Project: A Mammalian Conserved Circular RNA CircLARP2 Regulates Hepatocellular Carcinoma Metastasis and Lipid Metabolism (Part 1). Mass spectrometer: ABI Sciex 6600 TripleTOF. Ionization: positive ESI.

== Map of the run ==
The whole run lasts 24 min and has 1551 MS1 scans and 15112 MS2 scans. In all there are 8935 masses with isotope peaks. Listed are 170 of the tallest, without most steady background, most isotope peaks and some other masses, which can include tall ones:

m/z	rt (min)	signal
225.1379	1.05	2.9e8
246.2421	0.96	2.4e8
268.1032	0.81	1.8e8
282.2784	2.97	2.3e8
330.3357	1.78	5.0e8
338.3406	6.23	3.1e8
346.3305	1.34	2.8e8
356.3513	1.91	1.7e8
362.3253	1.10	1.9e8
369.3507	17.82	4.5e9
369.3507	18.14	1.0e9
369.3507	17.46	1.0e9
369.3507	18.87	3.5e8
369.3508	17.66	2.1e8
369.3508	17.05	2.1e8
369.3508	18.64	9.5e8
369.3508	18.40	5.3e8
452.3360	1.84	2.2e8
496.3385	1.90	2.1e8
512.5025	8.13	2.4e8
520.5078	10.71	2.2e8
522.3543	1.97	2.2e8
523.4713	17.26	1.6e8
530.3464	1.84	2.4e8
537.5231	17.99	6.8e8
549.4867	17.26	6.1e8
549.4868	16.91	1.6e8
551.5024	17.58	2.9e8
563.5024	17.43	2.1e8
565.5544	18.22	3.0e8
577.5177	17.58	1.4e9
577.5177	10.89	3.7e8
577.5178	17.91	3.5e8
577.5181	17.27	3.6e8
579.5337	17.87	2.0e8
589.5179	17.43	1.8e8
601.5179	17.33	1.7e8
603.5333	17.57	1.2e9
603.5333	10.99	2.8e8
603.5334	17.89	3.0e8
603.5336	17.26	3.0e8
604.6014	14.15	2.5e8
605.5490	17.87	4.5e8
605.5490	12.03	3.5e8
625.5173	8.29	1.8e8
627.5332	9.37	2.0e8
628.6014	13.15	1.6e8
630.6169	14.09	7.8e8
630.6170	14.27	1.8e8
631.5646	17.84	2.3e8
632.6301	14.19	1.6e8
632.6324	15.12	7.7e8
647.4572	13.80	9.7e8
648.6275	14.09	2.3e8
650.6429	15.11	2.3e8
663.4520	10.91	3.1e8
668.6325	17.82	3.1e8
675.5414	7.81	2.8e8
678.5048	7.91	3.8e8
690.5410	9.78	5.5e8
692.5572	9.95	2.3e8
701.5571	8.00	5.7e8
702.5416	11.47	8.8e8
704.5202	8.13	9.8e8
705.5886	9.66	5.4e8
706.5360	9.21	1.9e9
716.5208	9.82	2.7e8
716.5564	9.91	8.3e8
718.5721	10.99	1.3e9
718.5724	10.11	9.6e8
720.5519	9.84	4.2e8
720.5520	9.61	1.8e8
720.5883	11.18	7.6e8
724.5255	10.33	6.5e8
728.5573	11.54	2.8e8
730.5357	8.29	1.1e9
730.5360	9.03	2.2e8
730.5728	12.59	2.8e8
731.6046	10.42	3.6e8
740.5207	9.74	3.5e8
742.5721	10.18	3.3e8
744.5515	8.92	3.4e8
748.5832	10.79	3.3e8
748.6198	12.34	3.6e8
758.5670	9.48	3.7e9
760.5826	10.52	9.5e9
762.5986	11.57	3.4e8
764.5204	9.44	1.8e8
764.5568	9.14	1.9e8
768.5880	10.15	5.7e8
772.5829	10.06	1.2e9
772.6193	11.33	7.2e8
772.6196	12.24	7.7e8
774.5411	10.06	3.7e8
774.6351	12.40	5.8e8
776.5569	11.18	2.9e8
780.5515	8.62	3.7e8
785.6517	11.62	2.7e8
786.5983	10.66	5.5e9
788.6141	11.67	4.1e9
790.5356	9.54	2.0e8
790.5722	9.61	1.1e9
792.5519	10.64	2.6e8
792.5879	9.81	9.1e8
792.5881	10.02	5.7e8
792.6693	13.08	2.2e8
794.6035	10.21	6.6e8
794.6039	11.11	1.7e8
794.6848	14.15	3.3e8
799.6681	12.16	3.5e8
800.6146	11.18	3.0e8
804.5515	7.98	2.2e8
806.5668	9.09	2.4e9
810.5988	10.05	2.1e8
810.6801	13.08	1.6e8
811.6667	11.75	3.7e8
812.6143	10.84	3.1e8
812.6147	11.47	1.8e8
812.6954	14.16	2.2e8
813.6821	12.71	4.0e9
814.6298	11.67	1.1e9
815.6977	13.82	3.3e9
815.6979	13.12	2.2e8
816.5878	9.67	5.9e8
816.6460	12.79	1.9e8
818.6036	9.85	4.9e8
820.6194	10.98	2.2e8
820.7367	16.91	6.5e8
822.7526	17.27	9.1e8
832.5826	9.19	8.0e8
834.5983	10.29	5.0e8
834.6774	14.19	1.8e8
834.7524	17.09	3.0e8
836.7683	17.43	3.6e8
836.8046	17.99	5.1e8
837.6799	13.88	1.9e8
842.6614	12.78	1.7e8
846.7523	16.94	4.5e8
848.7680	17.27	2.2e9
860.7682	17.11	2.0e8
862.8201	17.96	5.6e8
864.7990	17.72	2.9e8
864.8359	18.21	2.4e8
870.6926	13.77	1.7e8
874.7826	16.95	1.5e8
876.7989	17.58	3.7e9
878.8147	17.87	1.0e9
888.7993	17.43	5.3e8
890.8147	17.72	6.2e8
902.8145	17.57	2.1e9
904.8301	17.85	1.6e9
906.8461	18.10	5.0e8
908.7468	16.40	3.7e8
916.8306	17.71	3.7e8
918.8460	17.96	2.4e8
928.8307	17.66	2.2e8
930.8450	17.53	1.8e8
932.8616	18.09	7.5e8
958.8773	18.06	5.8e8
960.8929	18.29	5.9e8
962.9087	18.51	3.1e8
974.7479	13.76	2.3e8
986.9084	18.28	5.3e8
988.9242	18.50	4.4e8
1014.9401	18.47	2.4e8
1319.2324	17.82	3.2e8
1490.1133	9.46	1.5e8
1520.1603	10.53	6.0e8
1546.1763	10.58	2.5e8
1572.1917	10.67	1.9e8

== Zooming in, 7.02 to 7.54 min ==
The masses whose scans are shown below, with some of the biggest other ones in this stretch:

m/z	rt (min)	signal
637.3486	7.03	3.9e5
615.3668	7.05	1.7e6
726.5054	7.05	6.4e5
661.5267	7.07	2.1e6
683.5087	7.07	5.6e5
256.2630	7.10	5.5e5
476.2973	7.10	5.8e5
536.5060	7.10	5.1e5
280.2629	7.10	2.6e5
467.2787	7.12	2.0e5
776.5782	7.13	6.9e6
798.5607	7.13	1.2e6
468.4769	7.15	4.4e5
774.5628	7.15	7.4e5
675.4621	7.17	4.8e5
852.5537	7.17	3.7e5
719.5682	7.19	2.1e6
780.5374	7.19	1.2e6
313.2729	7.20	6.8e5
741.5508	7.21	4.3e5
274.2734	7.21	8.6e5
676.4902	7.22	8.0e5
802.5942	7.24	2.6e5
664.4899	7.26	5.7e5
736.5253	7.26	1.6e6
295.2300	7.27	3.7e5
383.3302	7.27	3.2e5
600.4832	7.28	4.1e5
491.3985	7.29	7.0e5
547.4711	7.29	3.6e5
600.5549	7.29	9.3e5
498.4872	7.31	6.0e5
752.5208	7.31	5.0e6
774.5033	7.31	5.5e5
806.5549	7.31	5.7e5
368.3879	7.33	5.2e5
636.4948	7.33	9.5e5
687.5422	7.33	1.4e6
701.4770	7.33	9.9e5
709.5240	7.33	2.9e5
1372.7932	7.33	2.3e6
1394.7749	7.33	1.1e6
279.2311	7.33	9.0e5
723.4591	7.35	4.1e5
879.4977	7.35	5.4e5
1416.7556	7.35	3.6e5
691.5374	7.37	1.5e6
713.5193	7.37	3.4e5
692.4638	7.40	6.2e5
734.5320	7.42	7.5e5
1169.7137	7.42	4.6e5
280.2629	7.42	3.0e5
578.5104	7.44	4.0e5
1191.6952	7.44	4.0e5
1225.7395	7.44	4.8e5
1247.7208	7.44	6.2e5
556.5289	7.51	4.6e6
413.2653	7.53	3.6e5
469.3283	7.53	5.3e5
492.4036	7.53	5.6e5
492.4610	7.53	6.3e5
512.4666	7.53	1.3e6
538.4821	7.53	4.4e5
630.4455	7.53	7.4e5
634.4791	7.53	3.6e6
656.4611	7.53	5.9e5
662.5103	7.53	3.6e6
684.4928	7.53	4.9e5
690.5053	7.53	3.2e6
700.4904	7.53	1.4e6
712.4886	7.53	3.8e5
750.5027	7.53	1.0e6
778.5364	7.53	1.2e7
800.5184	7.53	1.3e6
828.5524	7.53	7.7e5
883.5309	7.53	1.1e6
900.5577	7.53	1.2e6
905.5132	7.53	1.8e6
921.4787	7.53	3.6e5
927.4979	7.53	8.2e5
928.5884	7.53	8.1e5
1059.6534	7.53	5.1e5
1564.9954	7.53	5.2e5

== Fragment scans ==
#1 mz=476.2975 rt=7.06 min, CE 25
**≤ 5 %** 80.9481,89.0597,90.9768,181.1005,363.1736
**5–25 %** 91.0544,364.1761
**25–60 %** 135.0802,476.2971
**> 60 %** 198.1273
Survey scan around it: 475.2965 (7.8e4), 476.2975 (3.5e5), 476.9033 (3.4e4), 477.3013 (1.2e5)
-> Fragments with one fitting formula: 135.0802 C9H11O+, 91.0544 C7H7+. Tentative formulas, best first: C20H47NO9P+, score 0.09. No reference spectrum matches.

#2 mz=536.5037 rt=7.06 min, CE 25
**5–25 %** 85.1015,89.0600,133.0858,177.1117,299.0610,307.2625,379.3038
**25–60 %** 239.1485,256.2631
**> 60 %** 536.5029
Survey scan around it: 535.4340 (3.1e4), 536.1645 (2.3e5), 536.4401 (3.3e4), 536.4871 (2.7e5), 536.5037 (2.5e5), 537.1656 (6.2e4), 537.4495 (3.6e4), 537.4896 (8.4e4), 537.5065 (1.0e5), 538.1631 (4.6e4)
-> Fragments with one fitting formula: 133.0858 C6H13O3+, 89.0600 C4H9O2+, 85.1015 C6H13+. Possible markers: 133.0858 (polyethylene glycol unit), 89.0600 (polyethylene glycol unit). Formula: undetermined. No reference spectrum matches. The spectrum may be mixed.

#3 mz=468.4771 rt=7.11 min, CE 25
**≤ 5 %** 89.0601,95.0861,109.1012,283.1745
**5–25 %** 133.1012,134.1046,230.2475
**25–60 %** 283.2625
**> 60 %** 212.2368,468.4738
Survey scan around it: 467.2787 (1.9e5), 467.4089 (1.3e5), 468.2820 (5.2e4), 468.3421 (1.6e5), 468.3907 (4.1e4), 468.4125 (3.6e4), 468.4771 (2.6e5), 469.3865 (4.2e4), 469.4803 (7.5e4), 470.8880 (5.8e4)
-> Tentative formulas, best first: C30H62NO2+, score 0.90. The first would be C30H61NO2 as [M+H]+. If C30H62NO2+: fragment formulas: 283.2625 C18H35O2+, 230.2475 C14H32NO+, 212.2368 C14H30N+, 133.1012 C10H13+, 109.1012 C8H13+, 95.0861 C7H11+. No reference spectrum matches. The spectrum may be mixed.

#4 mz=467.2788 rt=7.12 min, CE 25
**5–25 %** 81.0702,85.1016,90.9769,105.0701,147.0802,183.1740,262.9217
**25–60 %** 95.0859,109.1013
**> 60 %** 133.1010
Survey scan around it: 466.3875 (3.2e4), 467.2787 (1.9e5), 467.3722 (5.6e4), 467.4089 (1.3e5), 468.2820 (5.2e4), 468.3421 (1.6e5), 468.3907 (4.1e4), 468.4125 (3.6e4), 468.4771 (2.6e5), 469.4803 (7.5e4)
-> Tentative formulas, best first: C29H39O5+, score 0.73. If C29H39O5+: peaks explained: 183.1740 C12H23O+, 147.0802 C10H11O+, 133.1010 C10H13+, 109.1013 C8H13+, 105.0701 C8H9+, 95.0859 C7H11+, 85.1016 C6H13+, 81.0702 C6H9+. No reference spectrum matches.

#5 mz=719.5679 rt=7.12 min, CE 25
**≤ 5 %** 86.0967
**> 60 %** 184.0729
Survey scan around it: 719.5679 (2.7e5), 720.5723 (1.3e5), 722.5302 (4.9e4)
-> Ion C39H80N2O7P+, likely [M+H]+ of C39H79N2O7P; structure open. Estimated probability 0.84.
Fragment ions: 184.0729 C5H15NO4P+

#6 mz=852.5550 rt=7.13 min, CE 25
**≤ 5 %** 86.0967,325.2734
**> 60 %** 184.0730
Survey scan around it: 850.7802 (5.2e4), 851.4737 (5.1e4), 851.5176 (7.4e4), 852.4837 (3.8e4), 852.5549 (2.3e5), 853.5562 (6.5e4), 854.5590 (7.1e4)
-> PC 42:11, C50H78NO8P, [M+H]+; phosphatidylcholine by its class-specific fragments. Sum composition; the individual chains are not resolved.
Fragment ions: 86.0967 C5H12N+; 184.0730 C5H15NO4P+

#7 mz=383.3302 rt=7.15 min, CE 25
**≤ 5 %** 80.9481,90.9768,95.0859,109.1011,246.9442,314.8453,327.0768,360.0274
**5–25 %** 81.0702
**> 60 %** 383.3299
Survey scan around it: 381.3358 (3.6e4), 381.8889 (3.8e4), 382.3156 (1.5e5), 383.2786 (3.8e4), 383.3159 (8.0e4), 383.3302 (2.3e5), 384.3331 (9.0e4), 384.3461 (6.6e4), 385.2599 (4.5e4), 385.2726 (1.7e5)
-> Ion formula C27H43O+; adduct and structure open. A better scan would help confirm this. Estimated probability 0.98.
Structure candidates, most likely first: 3,5-cholestadien-7-one, CC(C)CCCC(C)C1CCC2C3C(=O)C=C4C=CCCC4(C)C3CCC12C as [M+H]+ (0.25); Cholest-4,6-Dien-3-One, CC(C)CCCC(C)C1CCC2C3C=CC4=CC(=O)CCC4(C)C3CCC12C as [M+H]+ (0.20); CC(C)CCCC(C)C1CCC2C3C(C=O)=C4C=CCCC4(C)C3CCC12C as [M+H]+ (0.04); 7-Oxocholesterol, CC(C)CCCC(C)C1CCC2C3C(=O)C=C4CC(O)CCC4(C)C3CCC12C as [M+H-H2O]+ (0.03); other (0.48)
Fragment ions: 81.0702 C6H9+; 95.0859 C7H11+; 109.1011 C8H13+; 383.3299 C27H43O+ precursor

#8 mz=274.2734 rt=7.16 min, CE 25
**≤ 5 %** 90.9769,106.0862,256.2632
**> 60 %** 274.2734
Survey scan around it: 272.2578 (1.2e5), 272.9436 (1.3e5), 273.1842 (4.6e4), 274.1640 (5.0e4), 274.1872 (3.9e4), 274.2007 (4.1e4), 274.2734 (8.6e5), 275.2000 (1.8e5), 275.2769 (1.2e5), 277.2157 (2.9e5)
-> Ion formula C16H36NO2+; adduct and structure open. Estimated probability 0.96.
Fragment ions: 106.0862 C4H12NO2+; 256.2632 C16H34NO+; 274.2734 C16H36NO2+ precursor

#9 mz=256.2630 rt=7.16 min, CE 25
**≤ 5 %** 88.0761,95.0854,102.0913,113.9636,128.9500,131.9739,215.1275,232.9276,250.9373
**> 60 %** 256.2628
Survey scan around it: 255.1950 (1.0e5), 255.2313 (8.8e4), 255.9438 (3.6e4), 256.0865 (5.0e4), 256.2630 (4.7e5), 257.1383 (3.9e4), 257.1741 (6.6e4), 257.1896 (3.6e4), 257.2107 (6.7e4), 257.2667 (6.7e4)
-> Tentative composition C16H34NO+. This spectrum alone may not be enough to confirm it.

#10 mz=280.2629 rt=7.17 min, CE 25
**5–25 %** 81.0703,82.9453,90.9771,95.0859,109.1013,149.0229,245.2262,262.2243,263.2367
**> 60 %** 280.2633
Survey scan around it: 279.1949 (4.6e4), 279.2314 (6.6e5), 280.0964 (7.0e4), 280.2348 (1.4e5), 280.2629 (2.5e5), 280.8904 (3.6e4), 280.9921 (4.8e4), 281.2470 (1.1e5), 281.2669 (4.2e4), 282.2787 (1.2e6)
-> Ion formula C18H34NO+; adduct and structure open. Another ion of the same compound would help confirm this. Estimated probability 0.98.
Fragment ions: 81.0703 C6H9+; 95.0859 C7H11+; 109.1013 C8H13+; 245.2262 C18H29+; 263.2367 C18H31O+; 280.2633 C18H34NO+ precursor

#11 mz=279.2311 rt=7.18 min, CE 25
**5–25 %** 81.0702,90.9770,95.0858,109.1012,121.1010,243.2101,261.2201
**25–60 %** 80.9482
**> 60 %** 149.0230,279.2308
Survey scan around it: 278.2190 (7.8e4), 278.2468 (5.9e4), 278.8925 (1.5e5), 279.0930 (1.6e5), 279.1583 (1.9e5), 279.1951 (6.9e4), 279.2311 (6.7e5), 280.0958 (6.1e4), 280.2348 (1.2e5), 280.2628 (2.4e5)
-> Ion formula C18H31O2+; adduct and structure open.

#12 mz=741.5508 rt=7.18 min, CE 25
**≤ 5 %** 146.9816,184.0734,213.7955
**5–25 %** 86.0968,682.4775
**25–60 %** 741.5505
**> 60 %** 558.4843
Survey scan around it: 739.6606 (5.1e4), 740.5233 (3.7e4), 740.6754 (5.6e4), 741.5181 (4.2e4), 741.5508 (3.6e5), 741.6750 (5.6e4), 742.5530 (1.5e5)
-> Ion C39H79N2NaO7P+, likely [M+Na]+ of C39H79N2O7P; structure open. Estimated probability 0.97. Likely class: Sphingolipids.
Fragment ions: 86.0968 C5H12N+; 146.9816 C2H5NaO4P+; 558.4843 C34H65NNaO3+; 682.4775 C36H70NNaO7P+; 741.5505 C39H79N2NaO7P+ precursor

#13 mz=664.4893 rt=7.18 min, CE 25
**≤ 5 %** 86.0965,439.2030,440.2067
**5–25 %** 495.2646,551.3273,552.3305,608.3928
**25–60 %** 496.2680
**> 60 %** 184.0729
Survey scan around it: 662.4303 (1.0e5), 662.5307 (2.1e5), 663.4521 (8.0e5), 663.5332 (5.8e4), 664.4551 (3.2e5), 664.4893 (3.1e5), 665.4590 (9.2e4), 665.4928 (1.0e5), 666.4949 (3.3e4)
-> Ion C35H71NO8P+, likely [M+H]+ of C35H70NO8P; structure open. Estimated probability 0.97. Likely class: Glycerophospholipids.
Fragment ions: 184.0729 C5H15NO4P+

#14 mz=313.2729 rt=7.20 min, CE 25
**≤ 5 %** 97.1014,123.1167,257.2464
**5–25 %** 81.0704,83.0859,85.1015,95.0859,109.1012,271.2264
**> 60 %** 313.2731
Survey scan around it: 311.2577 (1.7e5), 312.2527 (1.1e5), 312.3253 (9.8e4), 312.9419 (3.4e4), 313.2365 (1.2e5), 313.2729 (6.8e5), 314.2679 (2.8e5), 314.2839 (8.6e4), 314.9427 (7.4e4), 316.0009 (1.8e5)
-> Probably MG 16:0, C19H38O4, as [M+H-H2O]+. Estimated probability 0.71.
Fragment ions: 81.0704 C6H9+; 83.0859 C6H11+; 85.1015 C6H13+; 95.0859 C7H11+; 97.1014 C7H13+; 109.1012 C8H13+; 123.1167 C9H15+; 271.2264 C16H31O3+; 313.2731 C19H37O3+ precursor

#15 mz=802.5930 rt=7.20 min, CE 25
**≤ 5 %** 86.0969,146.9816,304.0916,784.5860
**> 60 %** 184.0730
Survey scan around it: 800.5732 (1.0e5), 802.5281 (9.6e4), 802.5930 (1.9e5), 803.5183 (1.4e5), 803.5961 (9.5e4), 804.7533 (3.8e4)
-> Lipid PC 36:2;O (C44H84NO9P, [M+H]+); chains and positions are not fixed. Estimated probability 0.92.
Fragment ions: 86.0969 C5H12N+; 184.0730 C5H15NO4P+; 784.5860 C44H83NO8P+

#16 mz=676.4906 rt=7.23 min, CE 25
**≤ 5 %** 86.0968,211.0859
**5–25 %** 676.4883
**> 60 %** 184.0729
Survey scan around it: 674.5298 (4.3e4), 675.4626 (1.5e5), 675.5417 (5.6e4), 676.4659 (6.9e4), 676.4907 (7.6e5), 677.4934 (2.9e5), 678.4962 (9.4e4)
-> Fragments are those of a phosphatidylcholine. Mass fits PC 28:1, C36H70NO8P, as [M+H]+. Only the total of carbons and double bonds is known.
Fragment ions: 184.0729 C5H15NO4P+; 676.4883 C36H71NO8P+ precursor

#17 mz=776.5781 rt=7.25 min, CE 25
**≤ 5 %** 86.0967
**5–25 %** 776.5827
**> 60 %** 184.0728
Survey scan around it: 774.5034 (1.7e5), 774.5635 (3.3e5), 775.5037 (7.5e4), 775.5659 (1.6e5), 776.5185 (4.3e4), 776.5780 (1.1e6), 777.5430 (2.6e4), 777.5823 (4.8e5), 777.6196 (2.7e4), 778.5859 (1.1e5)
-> Probably PC 34:1;O, C42H82NO9P, as [M+H]+. Estimated probability 0.74.
Fragment ions: 184.0728 C5H15NO4P+; 776.5827 C42H83NO9P+ precursor

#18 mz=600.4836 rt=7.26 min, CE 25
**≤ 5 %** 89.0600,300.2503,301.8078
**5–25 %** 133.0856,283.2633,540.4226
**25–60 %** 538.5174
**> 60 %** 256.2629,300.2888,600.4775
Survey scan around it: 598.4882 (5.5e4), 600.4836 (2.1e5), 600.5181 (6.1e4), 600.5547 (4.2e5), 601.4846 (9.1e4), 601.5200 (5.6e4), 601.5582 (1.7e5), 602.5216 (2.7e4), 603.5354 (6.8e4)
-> Fragments with one fitting formula: 133.0856 C6H13O3+, 89.0600 C4H9O2+. Formula: undetermined. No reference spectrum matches. The spectrum may be mixed.

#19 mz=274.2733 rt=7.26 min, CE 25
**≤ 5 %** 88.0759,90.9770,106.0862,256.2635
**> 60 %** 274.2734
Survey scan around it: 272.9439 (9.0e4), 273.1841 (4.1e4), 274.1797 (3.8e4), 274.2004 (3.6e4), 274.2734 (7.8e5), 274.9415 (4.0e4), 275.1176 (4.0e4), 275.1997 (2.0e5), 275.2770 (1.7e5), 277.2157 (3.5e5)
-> Ion formula C16H36NO2+; adduct and structure open. Estimated probability 1.00.
Fragment ions: 88.0759 C4H10NO+; 106.0862 C4H12NO2+; 256.2635 C16H34NO+; 274.2734 C16H36NO2+ precursor

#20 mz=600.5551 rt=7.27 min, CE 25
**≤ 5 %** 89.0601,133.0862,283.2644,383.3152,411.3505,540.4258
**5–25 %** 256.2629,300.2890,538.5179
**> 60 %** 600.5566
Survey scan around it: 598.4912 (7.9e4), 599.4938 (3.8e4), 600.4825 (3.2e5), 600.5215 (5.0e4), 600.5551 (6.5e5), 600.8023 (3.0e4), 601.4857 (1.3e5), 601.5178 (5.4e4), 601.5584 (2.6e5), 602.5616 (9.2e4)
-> Tentative composition C36H74NO5+. Estimated probability 0.70.
Fragment ions: 256.2629 C16H34NO+; 283.2644 C18H35O2+; 300.2890 C18H38NO2+; 600.5566 C36H74NO5+ precursor

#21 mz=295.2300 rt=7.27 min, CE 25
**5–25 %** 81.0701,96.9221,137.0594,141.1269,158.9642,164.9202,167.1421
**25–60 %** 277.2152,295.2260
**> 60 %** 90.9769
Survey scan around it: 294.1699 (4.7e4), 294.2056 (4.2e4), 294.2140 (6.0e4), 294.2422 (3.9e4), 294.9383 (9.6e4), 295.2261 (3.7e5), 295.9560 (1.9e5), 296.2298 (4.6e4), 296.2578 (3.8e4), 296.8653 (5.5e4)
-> Fragments with one fitting formula: 81.0701 C6H9+. Formula: undetermined. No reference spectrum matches.

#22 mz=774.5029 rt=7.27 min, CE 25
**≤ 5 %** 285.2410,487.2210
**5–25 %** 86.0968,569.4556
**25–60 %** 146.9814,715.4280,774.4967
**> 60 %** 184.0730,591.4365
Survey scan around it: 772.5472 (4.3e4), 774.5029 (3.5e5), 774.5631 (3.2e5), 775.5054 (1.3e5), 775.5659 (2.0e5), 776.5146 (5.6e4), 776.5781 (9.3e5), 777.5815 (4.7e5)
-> Ion formula C42H74NNaO8P+; adduct and structure open. Estimated probability 0.96. Likely class: Glycerophospholipids.
Fragment ions: 86.0968 C5H12N+; 146.9814 C2H5NaO4P+; 591.4365 C30H65NaO7P+; 774.4967 C42H74NNaO8P+ precursor

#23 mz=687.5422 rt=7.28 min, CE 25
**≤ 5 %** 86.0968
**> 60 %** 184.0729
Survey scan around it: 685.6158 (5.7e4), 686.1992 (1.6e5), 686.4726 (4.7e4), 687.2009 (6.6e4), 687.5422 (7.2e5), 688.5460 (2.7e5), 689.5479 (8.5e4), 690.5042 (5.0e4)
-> Lipid SM 33:2;O2 (C38H75N2O6P, [M+H]+); chains and positions are not fixed. Estimated probability 0.90.
Fragment ions: 184.0729 C5H15NO4P+

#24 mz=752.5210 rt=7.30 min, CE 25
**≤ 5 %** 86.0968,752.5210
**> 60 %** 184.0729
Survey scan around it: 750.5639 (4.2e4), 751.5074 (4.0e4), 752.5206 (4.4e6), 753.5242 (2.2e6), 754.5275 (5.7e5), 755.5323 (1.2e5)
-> Lipid PC 34:5 (C42H74NO8P, [M+H]+); chains and positions are not fixed. Estimated probability 0.99.
Fragment ions: 184.0729 C5H15NO4P+; 752.5210 C42H75NO8P+ precursor

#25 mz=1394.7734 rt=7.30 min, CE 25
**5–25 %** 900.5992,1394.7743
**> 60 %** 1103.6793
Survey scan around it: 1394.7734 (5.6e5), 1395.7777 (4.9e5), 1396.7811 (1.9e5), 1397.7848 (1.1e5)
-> Ion C65H117N3NaO27+, likely [M+Na]+ of C65H117N3O27; structure open. Another ion of the same compound would help confirm this. Estimated probability 0.70.

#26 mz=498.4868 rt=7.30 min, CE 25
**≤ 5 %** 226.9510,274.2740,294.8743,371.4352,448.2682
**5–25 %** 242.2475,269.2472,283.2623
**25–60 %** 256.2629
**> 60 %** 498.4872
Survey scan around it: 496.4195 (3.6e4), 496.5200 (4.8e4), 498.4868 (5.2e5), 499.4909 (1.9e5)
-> Best formula C31H63NO3 as [M+H]+; not identified further.
Fragment ions: 242.2475 C15H32NO+; 256.2629 C16H34NO+; 269.2472 C17H33O2+; 498.4872 C31H64NO3+ precursor

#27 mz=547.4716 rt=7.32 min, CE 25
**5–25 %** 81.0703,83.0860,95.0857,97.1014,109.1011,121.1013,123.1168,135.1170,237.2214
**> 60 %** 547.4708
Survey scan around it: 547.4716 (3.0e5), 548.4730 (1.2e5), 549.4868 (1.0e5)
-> Tentative composition C35H63O4+.
Fragment ions: 81.0703 C6H9+; 83.0860 C6H11+; 95.0857 C7H11+; 97.1014 C7H13+; 109.1011 C8H13+; 121.1013 C9H13+; 123.1168 C9H15+; 135.1170 C10H15+; 237.2214 C16H29O+; 547.4708 C35H63O4+ precursor

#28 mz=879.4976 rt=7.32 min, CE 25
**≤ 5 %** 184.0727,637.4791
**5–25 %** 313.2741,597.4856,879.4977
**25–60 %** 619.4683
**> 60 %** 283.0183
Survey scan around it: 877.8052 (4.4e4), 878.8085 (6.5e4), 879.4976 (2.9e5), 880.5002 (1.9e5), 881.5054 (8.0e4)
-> Lipid PI 36:5 (C45H77O13P, [M+Na]+); chains and positions are not fixed. Estimated probability 0.96.
Fragment ions: 283.0183 C6H13NaO9P+; 313.2741 C19H37O3+; 879.4977 C45H77NaO13P+ precursor

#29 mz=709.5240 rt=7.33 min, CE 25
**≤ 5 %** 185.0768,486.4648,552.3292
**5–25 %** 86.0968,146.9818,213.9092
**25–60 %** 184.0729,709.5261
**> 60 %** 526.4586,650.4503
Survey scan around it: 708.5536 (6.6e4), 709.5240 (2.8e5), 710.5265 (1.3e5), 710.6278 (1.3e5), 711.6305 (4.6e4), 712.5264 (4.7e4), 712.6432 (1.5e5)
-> Appears at about the same time as scan 23, and the two masses fit one molecule, C38H75N2O6P, as [M+H]+ there and [M+Na]+ here. Lipid SM 33:2;O2 (C38H75N2O6P, [M+Na]+); chains and positions are not fixed. Estimated probability 0.99.
Fragment ions: 86.0968 C5H12N+; 146.9818 C2H5NaO4P+; 526.4586 C33H61NNaO2+; 650.4503 C35H66NNaO6P+; 709.5261 C38H75N2NaO6P+ precursor

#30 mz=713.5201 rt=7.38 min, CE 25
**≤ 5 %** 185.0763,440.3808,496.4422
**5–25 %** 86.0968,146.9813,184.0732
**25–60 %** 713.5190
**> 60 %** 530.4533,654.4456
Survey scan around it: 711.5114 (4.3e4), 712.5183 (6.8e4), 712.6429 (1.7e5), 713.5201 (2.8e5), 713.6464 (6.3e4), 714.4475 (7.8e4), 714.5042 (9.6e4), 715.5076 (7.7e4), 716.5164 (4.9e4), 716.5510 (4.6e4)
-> Ion C37H75N2NaO7P+, likely [M+Na]+ of C37H75N2O7P; structure open. Estimated probability 0.92. Likely class: Sphingolipids.
Fragment ions: 86.0968 C5H12N+; 146.9813 C2H5NaO4P+; 530.4533 C32H61NNaO3+; 654.4456 C34H66NNaO7P+; 713.5190 C37H75N2NaO7P+ precursor

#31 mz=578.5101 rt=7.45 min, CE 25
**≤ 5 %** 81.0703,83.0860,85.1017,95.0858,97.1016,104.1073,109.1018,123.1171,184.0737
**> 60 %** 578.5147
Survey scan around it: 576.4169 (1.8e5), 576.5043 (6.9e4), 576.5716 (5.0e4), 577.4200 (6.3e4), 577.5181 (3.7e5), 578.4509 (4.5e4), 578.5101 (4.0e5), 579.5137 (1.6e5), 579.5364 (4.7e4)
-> Fragments with one fitting formula: 123.1171 C9H15+, 109.1018 C8H13+, 104.1073 C5H14NO+, 97.1016 C7H13+, 95.0858 C7H11+, 85.1017 C6H13+, 83.0860 C6H11+, 81.0703 C6H9+. Possible markers: 104.1073 (choline). Tentative formulas, best first: C34H69NNaO4+, score 0.25. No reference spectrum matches.

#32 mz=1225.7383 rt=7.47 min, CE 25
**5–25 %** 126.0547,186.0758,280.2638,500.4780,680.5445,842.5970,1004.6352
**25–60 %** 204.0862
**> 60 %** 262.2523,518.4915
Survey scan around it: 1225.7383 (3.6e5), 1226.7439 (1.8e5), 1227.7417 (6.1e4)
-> Ion C60H109N2O23+, likely [M+H]+ of C60H108N2O23; structure open. Estimated probability 0.91.
Fragment ions: 126.0547 C6H8NO2+; 186.0758 C8H12NO4+; 204.0862 C8H14NO5+; 262.2523 C18H32N+; 280.2638 C18H34NO+; 1004.6352 C48H94NO20+

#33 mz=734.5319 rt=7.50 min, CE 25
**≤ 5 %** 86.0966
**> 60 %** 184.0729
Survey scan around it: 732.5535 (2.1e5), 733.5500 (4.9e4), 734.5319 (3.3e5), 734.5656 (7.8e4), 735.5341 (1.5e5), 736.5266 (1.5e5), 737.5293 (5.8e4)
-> Ion C39H77NO9P+, likely [M+H]+ of C39H76NO9P; structure open. Estimated probability 0.98. Likely class: Glycerophospholipids.
Fragment ions: 184.0729 C5H15NO4P+

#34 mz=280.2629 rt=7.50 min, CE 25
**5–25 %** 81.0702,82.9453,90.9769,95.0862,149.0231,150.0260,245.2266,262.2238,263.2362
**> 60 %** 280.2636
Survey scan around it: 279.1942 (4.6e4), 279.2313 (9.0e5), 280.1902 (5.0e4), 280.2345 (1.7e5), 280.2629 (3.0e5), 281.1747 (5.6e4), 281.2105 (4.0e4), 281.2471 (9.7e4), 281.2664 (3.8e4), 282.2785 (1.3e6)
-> Ion formula C18H34NO+; adduct and structure open. A better scan would help confirm this.

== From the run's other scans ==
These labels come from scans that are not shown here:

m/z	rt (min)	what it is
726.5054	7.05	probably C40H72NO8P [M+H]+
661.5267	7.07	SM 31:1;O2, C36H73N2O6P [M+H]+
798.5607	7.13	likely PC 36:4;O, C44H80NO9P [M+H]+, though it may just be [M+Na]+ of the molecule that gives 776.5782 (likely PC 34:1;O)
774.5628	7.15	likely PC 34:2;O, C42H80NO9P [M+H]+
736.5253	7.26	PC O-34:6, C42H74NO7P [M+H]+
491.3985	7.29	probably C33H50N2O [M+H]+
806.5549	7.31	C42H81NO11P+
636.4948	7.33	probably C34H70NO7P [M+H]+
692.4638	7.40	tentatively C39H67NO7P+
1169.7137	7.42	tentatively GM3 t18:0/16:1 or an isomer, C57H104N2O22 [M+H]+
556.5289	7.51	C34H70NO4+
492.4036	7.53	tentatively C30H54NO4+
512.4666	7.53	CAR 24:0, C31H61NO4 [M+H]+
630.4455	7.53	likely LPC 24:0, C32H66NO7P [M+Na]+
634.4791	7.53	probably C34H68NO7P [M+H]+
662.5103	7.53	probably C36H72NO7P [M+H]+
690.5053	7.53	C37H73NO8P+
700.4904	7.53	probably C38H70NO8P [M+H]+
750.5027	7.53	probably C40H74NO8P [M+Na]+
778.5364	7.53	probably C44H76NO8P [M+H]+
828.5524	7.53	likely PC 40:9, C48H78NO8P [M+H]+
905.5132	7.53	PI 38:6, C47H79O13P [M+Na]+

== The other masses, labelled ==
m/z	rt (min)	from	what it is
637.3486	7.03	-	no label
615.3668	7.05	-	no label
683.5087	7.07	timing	probably [M+Na]+ of the molecule that gives 661.5267 (SM 31:1;O2)
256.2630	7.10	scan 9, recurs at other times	tentatively C16H34NO+ (perhaps background, or a peak's tail)
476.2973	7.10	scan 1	no label
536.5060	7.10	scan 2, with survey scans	probably an isotope peak of 536.1646
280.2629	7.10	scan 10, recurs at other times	probably C18H34NO+ (perhaps background, or a peak's tail)
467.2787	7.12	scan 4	no label
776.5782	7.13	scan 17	likely PC 34:1;O, C42H82NO9P [M+H]+
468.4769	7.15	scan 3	no label
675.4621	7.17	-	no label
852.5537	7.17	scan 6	PC 42:11, C50H78NO8P [M+H]+
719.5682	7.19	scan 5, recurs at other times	probably C39H79N2O7P [M+H]+ (perhaps background, or a peak's tail)
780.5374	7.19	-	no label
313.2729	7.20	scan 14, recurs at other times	likely MG 16:0, C19H38O4 [M+H-H2O]+ (perhaps background, or a peak's tail)
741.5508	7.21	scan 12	probably C39H79N2O7P [M+Na]+
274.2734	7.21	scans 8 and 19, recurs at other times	C16H36NO2+ (perhaps background, or a peak's tail)
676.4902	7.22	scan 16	PC 28:1, C36H70NO8P [M+H]+
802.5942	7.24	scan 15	PC 36:2;O, C44H84NO9P [M+H]+
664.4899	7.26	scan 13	probably C35H70NO8P [M+H]+
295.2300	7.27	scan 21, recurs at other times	no label (perhaps background, or a peak's tail)
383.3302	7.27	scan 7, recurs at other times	probably C27H43O+ (perhaps background, or a peak's tail)
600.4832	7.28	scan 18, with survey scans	probably an isotope peak of 597.4866
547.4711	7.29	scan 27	tentatively C35H63O4+
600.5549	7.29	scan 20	tentatively C36H74NO5+
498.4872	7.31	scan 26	probably C31H63NO3 [M+H]+
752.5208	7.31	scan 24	PC 34:5, C42H74NO8P [M+H]+
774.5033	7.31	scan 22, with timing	probably [M+Na]+ of the molecule that gives 752.5208 (PC 34:5)
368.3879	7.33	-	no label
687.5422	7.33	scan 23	SM 33:2;O2, C38H75N2O6P [M+H]+
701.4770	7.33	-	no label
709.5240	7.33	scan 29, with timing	probably [M+Na]+ of the molecule that gives 687.5422 (SM 33:2;O2)
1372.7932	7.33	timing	probably [M+H]+ of the molecule that gives 1394.7749 (C65H117N3O27)
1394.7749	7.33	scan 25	probably C65H117N3O27 [M+Na]+
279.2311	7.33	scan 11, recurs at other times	probably C18H31O2+ (perhaps background, or a peak's tail)
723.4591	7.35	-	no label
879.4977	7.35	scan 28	PI 36:5, C45H77O13P [M+Na]+
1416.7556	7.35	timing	probably [M+2Na-H]+ of the molecule that gives 1394.7749 (C65H117N3O27)
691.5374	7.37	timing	probably [M+H]+ of the molecule that gives 713.5193 (C37H75N2O7P)
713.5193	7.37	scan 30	probably C37H75N2O7P [M+Na]+
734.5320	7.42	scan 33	probably C39H76NO9P [M+H]+
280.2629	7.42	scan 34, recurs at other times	probably C18H34NO+ (perhaps background, or a peak's tail)
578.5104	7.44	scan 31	no label
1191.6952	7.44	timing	probably [M+Na]+ of the molecule that gives 1169.7137 (tentatively GM3 t18:0/16:1 or an isomer)
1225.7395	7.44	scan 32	probably C60H108N2O23 [M+H]+
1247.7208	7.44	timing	probably [M+Na]+ of the molecule that gives 1225.7395 (C60H108N2O23)
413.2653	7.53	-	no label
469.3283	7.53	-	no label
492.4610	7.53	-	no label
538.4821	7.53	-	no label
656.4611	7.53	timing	probably [M+Na]+ of the molecule that gives 634.4791 (C34H68NO7P)
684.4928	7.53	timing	probably [M+Na]+ of the molecule that gives 662.5103 (C36H72NO7P)
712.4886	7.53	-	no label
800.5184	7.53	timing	probably [M+Na]+ of the molecule that gives 778.5364 (C44H76NO8P)
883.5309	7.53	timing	probably [M+H]+ of the molecule that gives 905.5132 (PI 38:6)
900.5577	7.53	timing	probably [M+NH4]+ of the molecule that gives 905.5132 (PI 38:6)
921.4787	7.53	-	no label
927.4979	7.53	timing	probably [M+2Na-H]+ of the molecule that gives 905.5132 (PI 38:6)
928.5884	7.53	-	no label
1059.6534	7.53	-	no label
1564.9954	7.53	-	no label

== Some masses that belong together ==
- At 7.07 min, 2 masses probably come from one molecule, SM 31:1;O2 (C36H73N2O6P): 661.5267 [M+H]+ and 683.5087 [M+Na]+.
- At 7.31 min, 2 masses probably come from one molecule, PC 34:5 (C42H74NO8P): 752.5208 [M+H]+ and 774.5033 [M+Na]+.
- At 7.33 min, 2 masses probably come from one molecule, SM 33:2;O2 (C38H75N2O6P): 687.5422 [M+H]+ and 709.5240 [M+Na]+.
- At 7.33 min, 3 masses probably come from one molecule, C65H117N3O27: 1394.7749 [M+Na]+, 1372.7932 [M+H]+ and 1416.7556 [M+2Na-H]+.
- At 7.37 min, 2 masses probably come from one molecule, C37H75N2O7P: 713.5193 [M+Na]+ and 691.5374 [M+H]+.
- At 7.42 min, 2 masses probably come from one molecule, tentatively GM3 t18:0/16:1 or an isomer (C57H104N2O22): 1169.7137 [M+H]+ and 1191.6952 [M+Na]+.
- At 7.44 min, 2 masses probably come from one molecule, C60H108N2O23: 1225.7395 [M+H]+ and 1247.7208 [M+Na]+.
- At 7.53 min, 4 masses probably come from one molecule, PI 38:6 (C47H79O13P): 905.5132 [M+Na]+, 883.5309 [M+H]+, 900.5577 [M+NH4]+ and 927.4979 [M+2Na-H]+.
- At 7.53 min, 2 masses probably come from one molecule, C44H76NO8P: 778.5364 [M+H]+ and 800.5184 [M+Na]+.
- At 7.53 min, 2 masses probably come from one molecule, C34H68NO7P: 634.4791 [M+H]+ and 656.4611 [M+Na]+.
- At 7.53 min, 2 masses probably come from one molecule, C36H72NO7P: 662.5103 [M+H]+ and 684.4928 [M+Na]+.